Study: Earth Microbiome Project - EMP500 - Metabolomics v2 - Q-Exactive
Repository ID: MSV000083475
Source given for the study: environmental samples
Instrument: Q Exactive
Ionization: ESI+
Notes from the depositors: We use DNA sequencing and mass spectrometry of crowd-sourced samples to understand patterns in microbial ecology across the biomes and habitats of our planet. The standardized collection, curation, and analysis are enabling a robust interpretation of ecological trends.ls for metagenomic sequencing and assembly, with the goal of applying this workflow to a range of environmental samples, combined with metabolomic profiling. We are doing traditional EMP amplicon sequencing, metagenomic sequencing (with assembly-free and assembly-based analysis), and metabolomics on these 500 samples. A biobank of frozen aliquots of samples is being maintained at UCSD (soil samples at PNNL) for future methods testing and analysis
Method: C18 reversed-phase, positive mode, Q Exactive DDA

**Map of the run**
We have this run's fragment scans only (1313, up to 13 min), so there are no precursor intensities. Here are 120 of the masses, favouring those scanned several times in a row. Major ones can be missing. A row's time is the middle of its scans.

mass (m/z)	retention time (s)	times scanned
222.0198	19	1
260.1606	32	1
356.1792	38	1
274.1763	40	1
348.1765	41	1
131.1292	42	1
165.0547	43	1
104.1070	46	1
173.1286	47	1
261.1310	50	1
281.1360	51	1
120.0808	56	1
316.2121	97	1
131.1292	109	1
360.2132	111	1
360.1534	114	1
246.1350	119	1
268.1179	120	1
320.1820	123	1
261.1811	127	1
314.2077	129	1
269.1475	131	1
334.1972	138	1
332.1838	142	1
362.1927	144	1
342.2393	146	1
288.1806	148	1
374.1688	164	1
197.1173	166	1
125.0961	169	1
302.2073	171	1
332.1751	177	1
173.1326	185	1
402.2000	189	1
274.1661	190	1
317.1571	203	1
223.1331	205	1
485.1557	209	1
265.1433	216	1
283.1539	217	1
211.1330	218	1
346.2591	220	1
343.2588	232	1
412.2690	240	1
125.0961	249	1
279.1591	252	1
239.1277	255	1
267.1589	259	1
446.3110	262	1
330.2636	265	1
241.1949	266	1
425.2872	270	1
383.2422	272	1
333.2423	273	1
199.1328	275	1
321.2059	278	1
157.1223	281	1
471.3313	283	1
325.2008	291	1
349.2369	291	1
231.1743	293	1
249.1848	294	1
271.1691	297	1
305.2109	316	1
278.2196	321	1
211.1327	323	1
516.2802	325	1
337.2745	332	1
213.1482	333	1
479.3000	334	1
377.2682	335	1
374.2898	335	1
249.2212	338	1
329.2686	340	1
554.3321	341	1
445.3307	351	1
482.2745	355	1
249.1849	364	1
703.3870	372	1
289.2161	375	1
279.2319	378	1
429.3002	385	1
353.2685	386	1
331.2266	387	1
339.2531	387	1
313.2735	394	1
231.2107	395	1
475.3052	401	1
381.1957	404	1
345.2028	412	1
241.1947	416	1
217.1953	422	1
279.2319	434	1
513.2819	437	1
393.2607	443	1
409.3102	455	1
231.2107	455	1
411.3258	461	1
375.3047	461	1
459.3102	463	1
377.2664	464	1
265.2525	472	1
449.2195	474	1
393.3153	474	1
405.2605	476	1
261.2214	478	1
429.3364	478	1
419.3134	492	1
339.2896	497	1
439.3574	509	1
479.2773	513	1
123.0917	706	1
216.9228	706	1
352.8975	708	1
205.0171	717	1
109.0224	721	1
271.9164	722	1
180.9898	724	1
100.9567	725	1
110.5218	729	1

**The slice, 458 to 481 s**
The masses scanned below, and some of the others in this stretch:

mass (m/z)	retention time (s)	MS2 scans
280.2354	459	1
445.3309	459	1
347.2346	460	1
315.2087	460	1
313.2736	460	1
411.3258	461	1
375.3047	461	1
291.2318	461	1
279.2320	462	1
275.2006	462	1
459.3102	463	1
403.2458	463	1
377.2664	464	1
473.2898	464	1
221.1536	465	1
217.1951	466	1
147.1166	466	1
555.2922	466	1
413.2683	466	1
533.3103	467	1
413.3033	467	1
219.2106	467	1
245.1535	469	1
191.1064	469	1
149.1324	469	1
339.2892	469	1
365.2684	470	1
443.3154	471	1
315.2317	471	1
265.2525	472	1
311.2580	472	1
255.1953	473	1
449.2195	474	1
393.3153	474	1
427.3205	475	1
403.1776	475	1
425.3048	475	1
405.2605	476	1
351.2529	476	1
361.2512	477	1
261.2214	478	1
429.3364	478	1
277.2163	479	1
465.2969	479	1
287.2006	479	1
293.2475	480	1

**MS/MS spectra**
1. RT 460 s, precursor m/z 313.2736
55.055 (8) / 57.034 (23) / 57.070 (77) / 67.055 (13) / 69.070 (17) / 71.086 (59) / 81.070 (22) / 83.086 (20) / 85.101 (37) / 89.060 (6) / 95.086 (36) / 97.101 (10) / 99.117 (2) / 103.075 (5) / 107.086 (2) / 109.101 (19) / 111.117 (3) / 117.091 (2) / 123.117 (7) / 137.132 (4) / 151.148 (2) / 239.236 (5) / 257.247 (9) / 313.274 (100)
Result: [M+H-H2O]+ of MG 16:0, C19H38O4.
Peak assignments: 55.055 = C4H7+; 57.034 = C3H5O+; 57.070 = C4H9+; 67.055 = C5H7+; 69.070 = C5H9+; 71.086 = C5H11+; 81.070 = C6H9+; 83.086 = C6H11+; 85.101 = C6H13+; 95.086 = C7H11+; 97.101 = C7H13+; 103.075 = C5H11O2+; 109.101 = C8H13+; 123.117 = C9H15+; 137.132 = C10H17+; 239.236 = C16H31O+; 257.247 = C16H33O2+; 313.274 = C19H37O3+ precursor

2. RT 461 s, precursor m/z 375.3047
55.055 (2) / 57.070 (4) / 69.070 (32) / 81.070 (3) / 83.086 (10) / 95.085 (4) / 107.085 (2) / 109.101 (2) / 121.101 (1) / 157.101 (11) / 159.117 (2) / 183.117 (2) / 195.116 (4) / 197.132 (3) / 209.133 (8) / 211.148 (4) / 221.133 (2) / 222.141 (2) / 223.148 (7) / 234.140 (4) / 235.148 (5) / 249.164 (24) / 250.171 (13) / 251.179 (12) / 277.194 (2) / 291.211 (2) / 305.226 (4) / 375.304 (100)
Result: Composition C28H39+; not identified further.
Peak assignments: 55.055 = C4H7+; 57.070 = C4H9+; 69.070 = C5H9+; 81.070 = C6H9+; 83.086 = C6H11+; 95.085 = C7H11+; 107.085 = C8H11+; 109.101 = C8H13+; 157.101 = C12H13+; 159.117 = C12H15+; 183.117 = C14H15+; 195.116 = C15H15+; 197.132 = C15H17+; 209.133 = C16H17+; 211.148 = C16H19+; 221.133 = C17H17+; 223.148 = C17H19+; 234.140 = C18H18+•; 235.148 = C18H19+; 249.164 = C19H21+; 250.171 = C19H22+•; 251.179 = C19H23+; 277.194 = C21H25+; 291.211 = C22H27+; 305.226 = C23H29+; 375.304 = C28H39+ precursor

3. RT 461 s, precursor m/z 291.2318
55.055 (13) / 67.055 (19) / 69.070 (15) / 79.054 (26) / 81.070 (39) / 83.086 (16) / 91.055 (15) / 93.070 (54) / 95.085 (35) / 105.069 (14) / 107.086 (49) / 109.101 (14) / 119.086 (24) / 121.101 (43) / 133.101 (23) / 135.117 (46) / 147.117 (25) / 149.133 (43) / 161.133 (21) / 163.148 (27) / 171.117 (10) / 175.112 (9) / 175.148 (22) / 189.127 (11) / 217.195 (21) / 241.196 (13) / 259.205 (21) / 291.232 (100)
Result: Composition C19H31O2+; not identified further. Likely class: Fatty Acyls.
Peak assignments: 55.055 = C4H7+; 67.055 = C5H7+; 69.070 = C5H9+; 79.054 = C6H7+; 81.070 = C6H9+; 83.086 = C6H11+; 91.055 = C7H7+; 93.070 = C7H9+; 95.085 = C7H11+; 105.069 = C8H9+; 107.086 = C8H11+; 109.101 = C8H13+; 119.086 = C9H11+; 149.133 = C11H17+; 161.133 = C12H17+; 163.148 = C12H19+; 175.112 = C12H15O+; 175.148 = C13H19+; 189.127 = C13H17O+; 217.195 = C16H25+; 241.196 = C18H25+; 259.205 = C18H27O+; 291.232 = C19H31O2+ precursor

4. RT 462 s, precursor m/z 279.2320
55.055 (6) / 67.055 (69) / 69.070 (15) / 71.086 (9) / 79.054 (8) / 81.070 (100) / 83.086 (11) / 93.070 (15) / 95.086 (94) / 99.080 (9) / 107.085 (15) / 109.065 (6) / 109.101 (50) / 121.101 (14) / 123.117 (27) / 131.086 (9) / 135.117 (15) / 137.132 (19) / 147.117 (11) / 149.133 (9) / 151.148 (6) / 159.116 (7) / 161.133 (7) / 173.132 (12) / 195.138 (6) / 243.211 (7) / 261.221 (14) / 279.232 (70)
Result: Composition C18H31O2+; not identified further. Likely class: Fatty Acyls.
Peak assignments: 55.055 = C4H7+; 67.055 = C5H7+; 69.070 = C5H9+; 71.086 = C5H11+; 79.054 = C6H7+; 81.070 = C6H9+; 83.086 = C6H11+; 93.070 = C7H9+; 95.086 = C7H11+; 99.080 = C6H11O+; 107.085 = C8H11+; 109.065 = C7H9O+; 109.101 = C8H13+; 123.117 = C9H15+; 131.086 = C10H11+; 137.132 = C10H17+; 149.133 = C11H17+; 151.148 = C11H19+; 161.133 = C12H17+; 195.138 = C12H19O2+; 243.211 = C18H27+; 261.221 = C18H29O+; 279.232 = C18H31O2+ precursor

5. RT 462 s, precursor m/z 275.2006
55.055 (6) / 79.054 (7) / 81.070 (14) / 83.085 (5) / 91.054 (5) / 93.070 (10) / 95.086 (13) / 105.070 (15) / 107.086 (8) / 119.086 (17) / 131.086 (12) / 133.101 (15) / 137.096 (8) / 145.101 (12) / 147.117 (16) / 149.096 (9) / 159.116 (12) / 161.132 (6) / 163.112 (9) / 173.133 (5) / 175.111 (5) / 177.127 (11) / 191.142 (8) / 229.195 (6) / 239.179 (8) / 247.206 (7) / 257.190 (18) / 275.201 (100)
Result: Composition C18H27O2+; not identified further. Likely class: Fatty Acyls.
Peak assignments: 55.055 = C4H7+; 79.054 = C6H7+; 81.070 = C6H9+; 83.085 = C6H11+; 91.054 = C7H7+; 93.070 = C7H9+; 95.086 = C7H11+; 105.070 = C8H9+; 107.086 = C8H11+; 119.086 = C9H11+; 131.086 = C10H11+; 137.096 = C9H13O+; 145.101 = C11H13+; 149.096 = C10H13O+; 159.116 = C12H15+; 161.132 = C12H17+; 163.112 = C11H15O+; 173.133 = C13H17+; 175.111 = C12H15O+; 177.127 = C12H17O+; 191.142 = C13H19O+; 229.195 = C17H25+; 239.179 = C18H23+; 247.206 = C17H27O+; 257.190 = C18H25O+; 275.201 = C18H27O2+ precursor

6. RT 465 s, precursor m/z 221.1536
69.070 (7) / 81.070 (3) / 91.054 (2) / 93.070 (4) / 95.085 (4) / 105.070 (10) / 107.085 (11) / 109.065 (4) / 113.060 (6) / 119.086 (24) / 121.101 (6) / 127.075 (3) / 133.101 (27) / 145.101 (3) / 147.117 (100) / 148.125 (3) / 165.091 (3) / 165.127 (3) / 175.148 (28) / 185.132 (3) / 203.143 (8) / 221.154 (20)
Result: Composition C14H21O2+; not identified further.
Peak assignments: 69.070 = C5H9+; 93.070 = C7H9+; 95.085 = C7H11+; 105.070 = C8H9+; 107.085 = C8H11+; 109.065 = C7H9O+; 113.060 = C6H9O2+; 119.086 = C9H11+; 175.148 = C13H19+; 203.143 = C14H19O+; 221.154 = C14H21O2+ precursor

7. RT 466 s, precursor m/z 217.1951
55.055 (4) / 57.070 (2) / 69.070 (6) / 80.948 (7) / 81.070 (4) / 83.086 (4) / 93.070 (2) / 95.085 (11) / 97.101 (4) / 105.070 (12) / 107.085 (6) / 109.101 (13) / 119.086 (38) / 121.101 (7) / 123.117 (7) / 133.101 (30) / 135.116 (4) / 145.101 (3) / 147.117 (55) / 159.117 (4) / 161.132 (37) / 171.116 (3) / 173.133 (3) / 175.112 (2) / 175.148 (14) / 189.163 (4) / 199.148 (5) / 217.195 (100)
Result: Composition C16H25+; not identified further.
Peak assignments: 55.055 = C4H7+; 57.070 = C4H9+; 69.070 = C5H9+; 81.070 = C6H9+; 83.086 = C6H11+; 93.070 = C7H9+; 95.085 = C7H11+; 97.101 = C7H13+; 105.070 = C8H9+; 107.085 = C8H11+; 109.101 = C8H13+; 119.086 = C9H11+; 123.117 = C9H15+; 145.101 = C11H13+; 159.117 = C12H15+; 161.132 = C12H17+; 173.133 = C13H17+; 175.148 = C13H19+; 189.163 = C14H21+; 217.195 = C16H25+ precursor

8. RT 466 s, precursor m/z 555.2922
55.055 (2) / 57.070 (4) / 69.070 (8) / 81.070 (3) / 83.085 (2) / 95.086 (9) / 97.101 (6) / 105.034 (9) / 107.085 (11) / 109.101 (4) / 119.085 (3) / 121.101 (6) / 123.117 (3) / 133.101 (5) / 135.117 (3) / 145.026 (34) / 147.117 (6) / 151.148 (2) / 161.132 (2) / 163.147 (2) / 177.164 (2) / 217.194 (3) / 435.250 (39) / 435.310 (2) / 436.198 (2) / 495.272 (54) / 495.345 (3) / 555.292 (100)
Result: Ion C30H44NaO8+, likely [M+Na]+ of C30H44O8; structure open.
Peak assignments: 57.070 = C4H9+; 69.070 = C5H9+; 81.070 = C6H9+; 95.086 = C7H11+; 97.101 = C7H13+; 105.034 = C7H5O+; 107.085 = C8H11+; 109.101 = C8H13+; 119.085 = C9H11+; 123.117 = C9H15+; 145.026 = C7H6NaO2+; 177.164 = C13H21+; 435.250 = C26H36NaO4+; 495.272 = C28H40NaO6+; 555.292 = C30H44NaO8+ precursor

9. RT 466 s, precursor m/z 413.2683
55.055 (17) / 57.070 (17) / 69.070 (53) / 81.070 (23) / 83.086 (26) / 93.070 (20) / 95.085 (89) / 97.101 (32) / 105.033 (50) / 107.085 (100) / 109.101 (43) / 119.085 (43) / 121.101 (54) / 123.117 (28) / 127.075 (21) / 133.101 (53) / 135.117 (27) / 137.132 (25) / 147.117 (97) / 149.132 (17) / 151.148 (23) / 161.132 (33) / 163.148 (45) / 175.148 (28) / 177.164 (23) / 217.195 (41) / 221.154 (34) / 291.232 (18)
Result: Best ion formula, uncertain: C26H37O4+.
Peak assignments: 55.055 = C4H7+; 57.070 = C4H9+; 69.070 = C5H9+; 81.070 = C6H9+; 83.086 = C6H11+; 93.070 = C7H9+; 95.085 = C7H11+; 97.101 = C7H13+; 105.033 = C7H5O+; 107.085 = C8H11+; 109.101 = C8H13+; 119.085 = C9H11+; 123.117 = C9H15+; 127.075 = C7H11O2+; 137.132 = C10H17+; 149.132 = C11H17+; 151.148 = C11H19+; 161.132 = C12H17+; 163.148 = C12H19+; 175.148 = C13H19+; 177.164 = C13H21+; 217.195 = C16H25+; 221.154 = C14H21O2+; 291.232 = C19H31O2+

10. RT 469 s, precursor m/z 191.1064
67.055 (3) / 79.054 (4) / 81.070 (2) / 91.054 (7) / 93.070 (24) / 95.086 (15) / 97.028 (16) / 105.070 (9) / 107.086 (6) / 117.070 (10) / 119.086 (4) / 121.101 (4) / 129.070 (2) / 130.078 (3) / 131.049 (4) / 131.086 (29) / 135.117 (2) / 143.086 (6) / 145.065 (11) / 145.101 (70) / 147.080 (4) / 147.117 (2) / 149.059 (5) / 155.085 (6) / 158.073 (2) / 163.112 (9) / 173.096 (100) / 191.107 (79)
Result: Composition C12H15O2+; not identified further.
Peak assignments: 91.054 = C7H7+; 93.070 = C7H9+; 95.086 = C7H11+; 97.028 = C5H5O2+; 105.070 = C8H9+; 107.086 = C8H11+; 117.070 = C9H9+; 131.049 = C9H7O+; 131.086 = C10H11+; 143.086 = C11H11+; 145.065 = C10H9O+; 145.101 = C11H13+; 149.059 = C9H9O2+; 155.085 = C12H11+; 163.112 = C11H15O+; 173.096 = C12H13O+; 191.107 = C12H15O2+ precursor

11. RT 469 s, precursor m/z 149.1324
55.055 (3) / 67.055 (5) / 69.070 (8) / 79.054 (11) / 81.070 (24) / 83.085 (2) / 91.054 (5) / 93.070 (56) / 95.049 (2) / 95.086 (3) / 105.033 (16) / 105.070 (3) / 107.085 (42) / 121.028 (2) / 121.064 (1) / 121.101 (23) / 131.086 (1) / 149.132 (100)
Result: Composition C11H17+; not identified further.
Peak assignments: 55.055 = C4H7+; 67.055 = C5H7+; 69.070 = C5H9+; 79.054 = C6H7+; 81.070 = C6H9+; 91.054 = C7H7+; 93.070 = C7H9+; 95.086 = C7H11+; 105.070 = C8H9+; 107.085 = C8H11+; 149.132 = C11H17+ precursor

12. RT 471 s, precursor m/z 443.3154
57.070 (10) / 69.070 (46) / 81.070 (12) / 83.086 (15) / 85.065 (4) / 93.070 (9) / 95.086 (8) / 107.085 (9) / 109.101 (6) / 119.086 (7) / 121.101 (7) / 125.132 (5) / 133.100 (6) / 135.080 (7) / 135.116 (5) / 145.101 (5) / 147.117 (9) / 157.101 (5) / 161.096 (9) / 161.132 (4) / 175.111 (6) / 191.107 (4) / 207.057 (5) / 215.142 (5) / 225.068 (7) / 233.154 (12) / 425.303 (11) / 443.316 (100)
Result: Composition C28H43O4+; not identified further.
Peak assignments: 57.070 = C4H9+; 69.070 = C5H9+; 81.070 = C6H9+; 83.086 = C6H11+; 85.065 = C5H9O+; 93.070 = C7H9+; 95.086 = C7H11+; 107.085 = C8H11+; 109.101 = C8H13+; 119.086 = C9H11+; 125.132 = C9H17+; 135.080 = C9H11O+; 145.101 = C11H13+; 157.101 = C12H13+; 161.096 = C11H13O+; 161.132 = C12H17+; 175.111 = C12H15O+; 191.107 = C12H15O2+; 233.154 = C15H21O2+; 443.316 = C28H43O4+ precursor

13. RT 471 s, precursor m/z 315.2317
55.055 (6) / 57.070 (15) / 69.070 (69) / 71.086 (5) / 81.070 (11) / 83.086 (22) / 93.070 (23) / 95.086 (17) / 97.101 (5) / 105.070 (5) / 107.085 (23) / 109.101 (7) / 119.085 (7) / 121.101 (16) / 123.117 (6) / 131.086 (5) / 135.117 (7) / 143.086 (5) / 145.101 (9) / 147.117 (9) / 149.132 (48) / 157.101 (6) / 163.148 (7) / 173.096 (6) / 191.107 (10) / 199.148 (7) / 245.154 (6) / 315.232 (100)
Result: Composition C21H31O2+; not identified further.
Peak assignments: 55.055 = C4H7+; 57.070 = C4H9+; 69.070 = C5H9+; 71.086 = C5H11+; 81.070 = C6H9+; 83.086 = C6H11+; 93.070 = C7H9+; 95.086 = C7H11+; 97.101 = C7H13+; 105.070 = C8H9+; 107.085 = C8H11+; 109.101 = C8H13+; 119.085 = C9H11+; 123.117 = C9H15+; 131.086 = C10H11+; 143.086 = C11H11+; 145.101 = C11H13+; 149.132 = C11H17+; 157.101 = C12H13+; 163.148 = C12H19+; 173.096 = C12H13O+; 191.107 = C12H15O2+; 199.148 = C15H19+; 245.154 = C16H21O2+; 315.232 = C21H31O2+ precursor

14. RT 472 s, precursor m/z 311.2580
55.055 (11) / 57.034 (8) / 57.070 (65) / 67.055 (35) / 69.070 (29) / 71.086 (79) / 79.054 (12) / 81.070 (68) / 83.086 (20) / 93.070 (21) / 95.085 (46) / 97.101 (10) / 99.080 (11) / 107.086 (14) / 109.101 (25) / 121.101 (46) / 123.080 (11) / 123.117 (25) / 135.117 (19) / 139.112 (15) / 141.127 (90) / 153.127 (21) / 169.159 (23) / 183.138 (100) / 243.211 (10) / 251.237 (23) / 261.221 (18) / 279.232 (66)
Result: Composition C19H35O3+; not identified further.
Peak assignments: 55.055 = C4H7+; 57.034 = C3H5O+; 57.070 = C4H9+; 67.055 = C5H7+; 69.070 = C5H9+; 71.086 = C5H11+; 79.054 = C6H7+; 81.070 = C6H9+; 83.086 = C6H11+; 93.070 = C7H9+; 95.085 = C7H11+; 97.101 = C7H13+; 99.080 = C6H11O+; 107.086 = C8H11+; 109.101 = C8H13+; 123.080 = C8H11O+; 123.117 = C9H15+; 139.112 = C9H15O+; 141.127 = C9H17O+; 153.127 = C10H17O+; 169.159 = C11H21O+; 183.138 = C11H19O2+; 243.211 = C18H27+; 251.237 = C17H31O+; 261.221 = C18H29O+; 279.232 = C18H31O2+

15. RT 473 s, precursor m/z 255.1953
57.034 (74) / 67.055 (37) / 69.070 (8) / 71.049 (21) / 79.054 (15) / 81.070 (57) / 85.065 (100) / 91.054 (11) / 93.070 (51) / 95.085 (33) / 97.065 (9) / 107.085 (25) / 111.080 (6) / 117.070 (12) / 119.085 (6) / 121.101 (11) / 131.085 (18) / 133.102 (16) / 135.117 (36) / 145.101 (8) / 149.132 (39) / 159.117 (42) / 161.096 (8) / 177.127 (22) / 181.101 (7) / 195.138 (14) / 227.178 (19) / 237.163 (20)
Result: Composition C15H27O3+; not identified further.
Peak assignments: 57.034 = C3H5O+; 67.055 = C5H7+; 69.070 = C5H9+; 71.049 = C4H7O+; 79.054 = C6H7+; 81.070 = C6H9+; 85.065 = C5H9O+; 91.054 = C7H7+; 93.070 = C7H9+; 95.085 = C7H11+; 97.065 = C6H9O+; 107.085 = C8H11+; 111.080 = C7H11O+; 117.070 = C9H9+; 119.085 = C9H11+; 131.085 = C10H11+; 149.132 = C11H17+; 159.117 = C12H15+; 177.127 = C12H17O+; 195.138 = C12H19O2+

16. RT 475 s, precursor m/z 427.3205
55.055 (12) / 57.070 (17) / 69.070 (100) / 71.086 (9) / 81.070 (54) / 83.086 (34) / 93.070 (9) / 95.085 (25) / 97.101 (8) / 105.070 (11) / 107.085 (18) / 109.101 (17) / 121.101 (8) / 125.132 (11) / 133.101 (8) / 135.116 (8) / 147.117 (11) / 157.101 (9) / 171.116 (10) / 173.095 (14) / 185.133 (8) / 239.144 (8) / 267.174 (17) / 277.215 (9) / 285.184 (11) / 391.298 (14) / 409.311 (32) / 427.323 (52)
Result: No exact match. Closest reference: Ergosterol peroxide, CC(C)C(C)C=CC(C)C1CCC2C1(C)CCC1C23C=CC2(CC(O)CCC12C)OO3 ([M+H]+ 429.3363), shifted by -2.0157 (-H2). Likely C28H42O3, observed as [M+H]+. The scaffold is a hypothesis.
Peak assignments: 55.055 = C4H7+; 57.070 = C4H9+; 69.070 = C5H9+; 81.070 = C6H9+; 83.086 = C6H11+; 93.070 = C7H9+; 95.085 = C7H11+; 97.101 = C7H13+; 105.070 = C8H9+; 107.085 = C8H11+; 109.101 = C8H13+; 157.101 = C12H13+; 171.116 = C13H15+; 173.095 = C12H13O+; 185.133 = C14H17+; 267.174 = C19H23O+; 409.311 = C28H41O2+; 427.323 = C28H43O3+ precursor

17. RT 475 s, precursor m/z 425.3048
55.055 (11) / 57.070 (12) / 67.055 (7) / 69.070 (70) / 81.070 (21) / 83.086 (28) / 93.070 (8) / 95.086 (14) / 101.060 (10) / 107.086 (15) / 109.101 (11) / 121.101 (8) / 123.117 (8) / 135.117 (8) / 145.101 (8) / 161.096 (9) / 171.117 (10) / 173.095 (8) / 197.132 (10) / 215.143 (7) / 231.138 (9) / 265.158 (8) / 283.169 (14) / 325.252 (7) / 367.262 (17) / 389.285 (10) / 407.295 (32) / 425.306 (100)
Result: Composition C28H41O3+; not identified further.
Peak assignments: 55.055 = C4H7+; 57.070 = C4H9+; 67.055 = C5H7+; 69.070 = C5H9+; 81.070 = C6H9+; 83.086 = C6H11+; 93.070 = C7H9+; 95.086 = C7H11+; 101.060 = C5H9O2+; 107.086 = C8H11+; 109.101 = C8H13+; 123.117 = C9H15+; 145.101 = C11H13+; 161.096 = C11H13O+; 171.117 = C13H15+; 173.095 = C12H13O+; 197.132 = C15H17+; 215.143 = C15H19O+; 231.138 = C15H19O2+; 265.158 = C19H21O+; 283.169 = C19H23O2+; 325.252 = C23H33O+; 367.262 = C25H35O2+; 389.285 = C28H37O+; 407.295 = C28H39O2+; 425.306 = C28H41O3+ precursor

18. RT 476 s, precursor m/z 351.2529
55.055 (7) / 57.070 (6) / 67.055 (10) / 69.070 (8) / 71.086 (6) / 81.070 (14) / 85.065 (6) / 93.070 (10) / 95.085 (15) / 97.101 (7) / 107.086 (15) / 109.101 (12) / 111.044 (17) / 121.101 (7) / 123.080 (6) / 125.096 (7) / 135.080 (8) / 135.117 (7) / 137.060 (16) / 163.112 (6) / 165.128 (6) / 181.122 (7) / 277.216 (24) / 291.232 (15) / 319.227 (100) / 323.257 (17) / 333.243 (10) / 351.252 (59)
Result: Composition C21H35O4+; not identified further.
Peak assignments: 55.055 = C4H7+; 57.070 = C4H9+; 67.055 = C5H7+; 69.070 = C5H9+; 71.086 = C5H11+; 81.070 = C6H9+; 85.065 = C5H9O+; 93.070 = C7H9+; 95.085 = C7H11+; 97.101 = C7H13+; 107.086 = C8H11+; 109.101 = C8H13+; 111.044 = C6H7O2+; 123.080 = C8H11O+; 125.096 = C8H13O+; 135.080 = C9H11O+; 137.060 = C8H9O2+; 163.112 = C11H15O+; 165.128 = C11H17O+; 181.122 = C11H17O2+; 277.216 = C18H29O2+; 291.232 = C19H31O2+; 319.227 = C20H31O3+; 323.257 = C20H35O3+; 333.243 = C21H33O3+; 351.252 = C21H35O4+ precursor

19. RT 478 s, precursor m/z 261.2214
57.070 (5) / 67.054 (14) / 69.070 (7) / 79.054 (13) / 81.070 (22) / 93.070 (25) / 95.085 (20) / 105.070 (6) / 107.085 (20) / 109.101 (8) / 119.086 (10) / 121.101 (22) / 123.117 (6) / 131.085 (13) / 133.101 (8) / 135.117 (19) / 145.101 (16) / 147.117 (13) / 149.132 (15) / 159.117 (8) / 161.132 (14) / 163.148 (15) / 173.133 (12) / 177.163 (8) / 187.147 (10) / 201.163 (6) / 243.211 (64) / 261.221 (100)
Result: Composition C18H29O+; not identified further.
Peak assignments: 57.070 = C4H9+; 67.054 = C5H7+; 69.070 = C5H9+; 79.054 = C6H7+; 81.070 = C6H9+; 93.070 = C7H9+; 95.085 = C7H11+; 105.070 = C8H9+; 107.085 = C8H11+; 109.101 = C8H13+; 119.086 = C9H11+; 123.117 = C9H15+; 131.085 = C10H11+; 145.101 = C11H13+; 149.132 = C11H17+; 159.117 = C12H15+; 161.132 = C12H17+; 163.148 = C12H19+; 173.133 = C13H17+; 177.163 = C13H21+; 187.147 = C14H19+; 201.163 = C15H21+; 243.211 = C18H27+; 261.221 = C18H29O+ precursor

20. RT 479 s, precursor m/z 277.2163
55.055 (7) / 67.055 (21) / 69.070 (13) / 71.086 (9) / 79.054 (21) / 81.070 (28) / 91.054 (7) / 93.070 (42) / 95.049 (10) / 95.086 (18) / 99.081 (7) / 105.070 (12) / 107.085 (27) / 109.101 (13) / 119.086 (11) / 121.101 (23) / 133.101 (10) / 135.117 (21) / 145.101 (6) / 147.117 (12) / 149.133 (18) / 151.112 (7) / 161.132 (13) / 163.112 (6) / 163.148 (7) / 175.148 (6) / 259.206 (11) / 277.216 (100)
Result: Composition C18H29O2+; not identified further.
Peak assignments: 55.055 = C4H7+; 67.055 = C5H7+; 69.070 = C5H9+; 71.086 = C5H11+; 79.054 = C6H7+; 81.070 = C6H9+; 91.054 = C7H7+; 93.070 = C7H9+; 95.049 = C6H7O+; 95.086 = C7H11+; 99.081 = C6H11O+; 105.070 = C8H9+; 107.085 = C8H11+; 109.101 = C8H13+; 119.086 = C9H11+; 145.101 = C11H13+; 149.133 = C11H17+; 151.112 = C10H15O+; 161.132 = C12H17+; 163.112 = C11H15O+; 163.148 = C12H19+; 175.148 = C13H19+; 259.206 = C18H27O+; 277.216 = C18H29O2+ precursor

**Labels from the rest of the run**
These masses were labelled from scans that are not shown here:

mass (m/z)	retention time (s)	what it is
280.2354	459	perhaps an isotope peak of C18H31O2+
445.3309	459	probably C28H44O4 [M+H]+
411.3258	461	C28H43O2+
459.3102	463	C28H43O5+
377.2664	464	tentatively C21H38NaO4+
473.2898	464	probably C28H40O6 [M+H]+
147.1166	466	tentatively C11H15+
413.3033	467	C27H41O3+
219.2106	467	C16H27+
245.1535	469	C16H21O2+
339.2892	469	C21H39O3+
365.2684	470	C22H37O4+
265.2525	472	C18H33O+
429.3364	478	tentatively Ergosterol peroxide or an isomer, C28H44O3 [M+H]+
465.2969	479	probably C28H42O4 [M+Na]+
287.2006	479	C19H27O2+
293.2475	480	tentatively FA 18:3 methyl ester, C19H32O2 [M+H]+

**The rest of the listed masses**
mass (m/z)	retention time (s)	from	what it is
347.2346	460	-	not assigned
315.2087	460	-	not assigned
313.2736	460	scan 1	MG 16:0, C19H38O4 [M+H-H2O]+
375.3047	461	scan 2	C28H39+
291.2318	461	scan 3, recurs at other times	C19H31O2+ (perhaps background, or a peak's tail)
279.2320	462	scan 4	C18H31O2+
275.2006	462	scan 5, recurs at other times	C18H27O2+ (perhaps background, or a peak's tail)
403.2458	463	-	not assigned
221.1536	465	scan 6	C14H21O2+
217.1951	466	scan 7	C16H25+
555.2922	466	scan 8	probably C30H44O8 [M+Na]+
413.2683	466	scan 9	tentatively C26H37O4+
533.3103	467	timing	probably [M+H]+ of the molecule that gives 555.2922 (C30H44O8)
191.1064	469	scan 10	C12H15O2+
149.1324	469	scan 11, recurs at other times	C11H17+ (perhaps background, or a peak's tail)
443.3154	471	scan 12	C28H43O4+
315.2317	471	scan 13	C21H31O2+
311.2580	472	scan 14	C19H35O3+
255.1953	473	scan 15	C15H27O3+
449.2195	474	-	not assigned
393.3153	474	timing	probably [M+H-2H2O]+ of the molecule that gives 429.3364 (tentatively Ergosterol peroxide or an isomer)
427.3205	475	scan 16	probably C28H42O3 [M+H]+
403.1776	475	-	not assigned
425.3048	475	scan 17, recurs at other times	C28H41O3+ (perhaps background, or a peak's tail)
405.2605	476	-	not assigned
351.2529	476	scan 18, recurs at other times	C21H35O4+ (perhaps background, or a peak's tail)
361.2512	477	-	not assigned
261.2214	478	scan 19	C18H29O+
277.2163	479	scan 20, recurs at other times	C18H29O2+ (perhaps background, or a peak's tail)

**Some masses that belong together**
- At 466 s, 2 masses probably come from one molecule, C30H44O8: 555.2922 [M+Na]+ and 533.3103 [M+H]+.
- At 478 s, 2 masses probably come from one molecule, tentatively Ergosterol peroxide or an isomer (C28H44O3): 429.3364 [M+H]+ and 393.3153 [M+H-2H2O]+.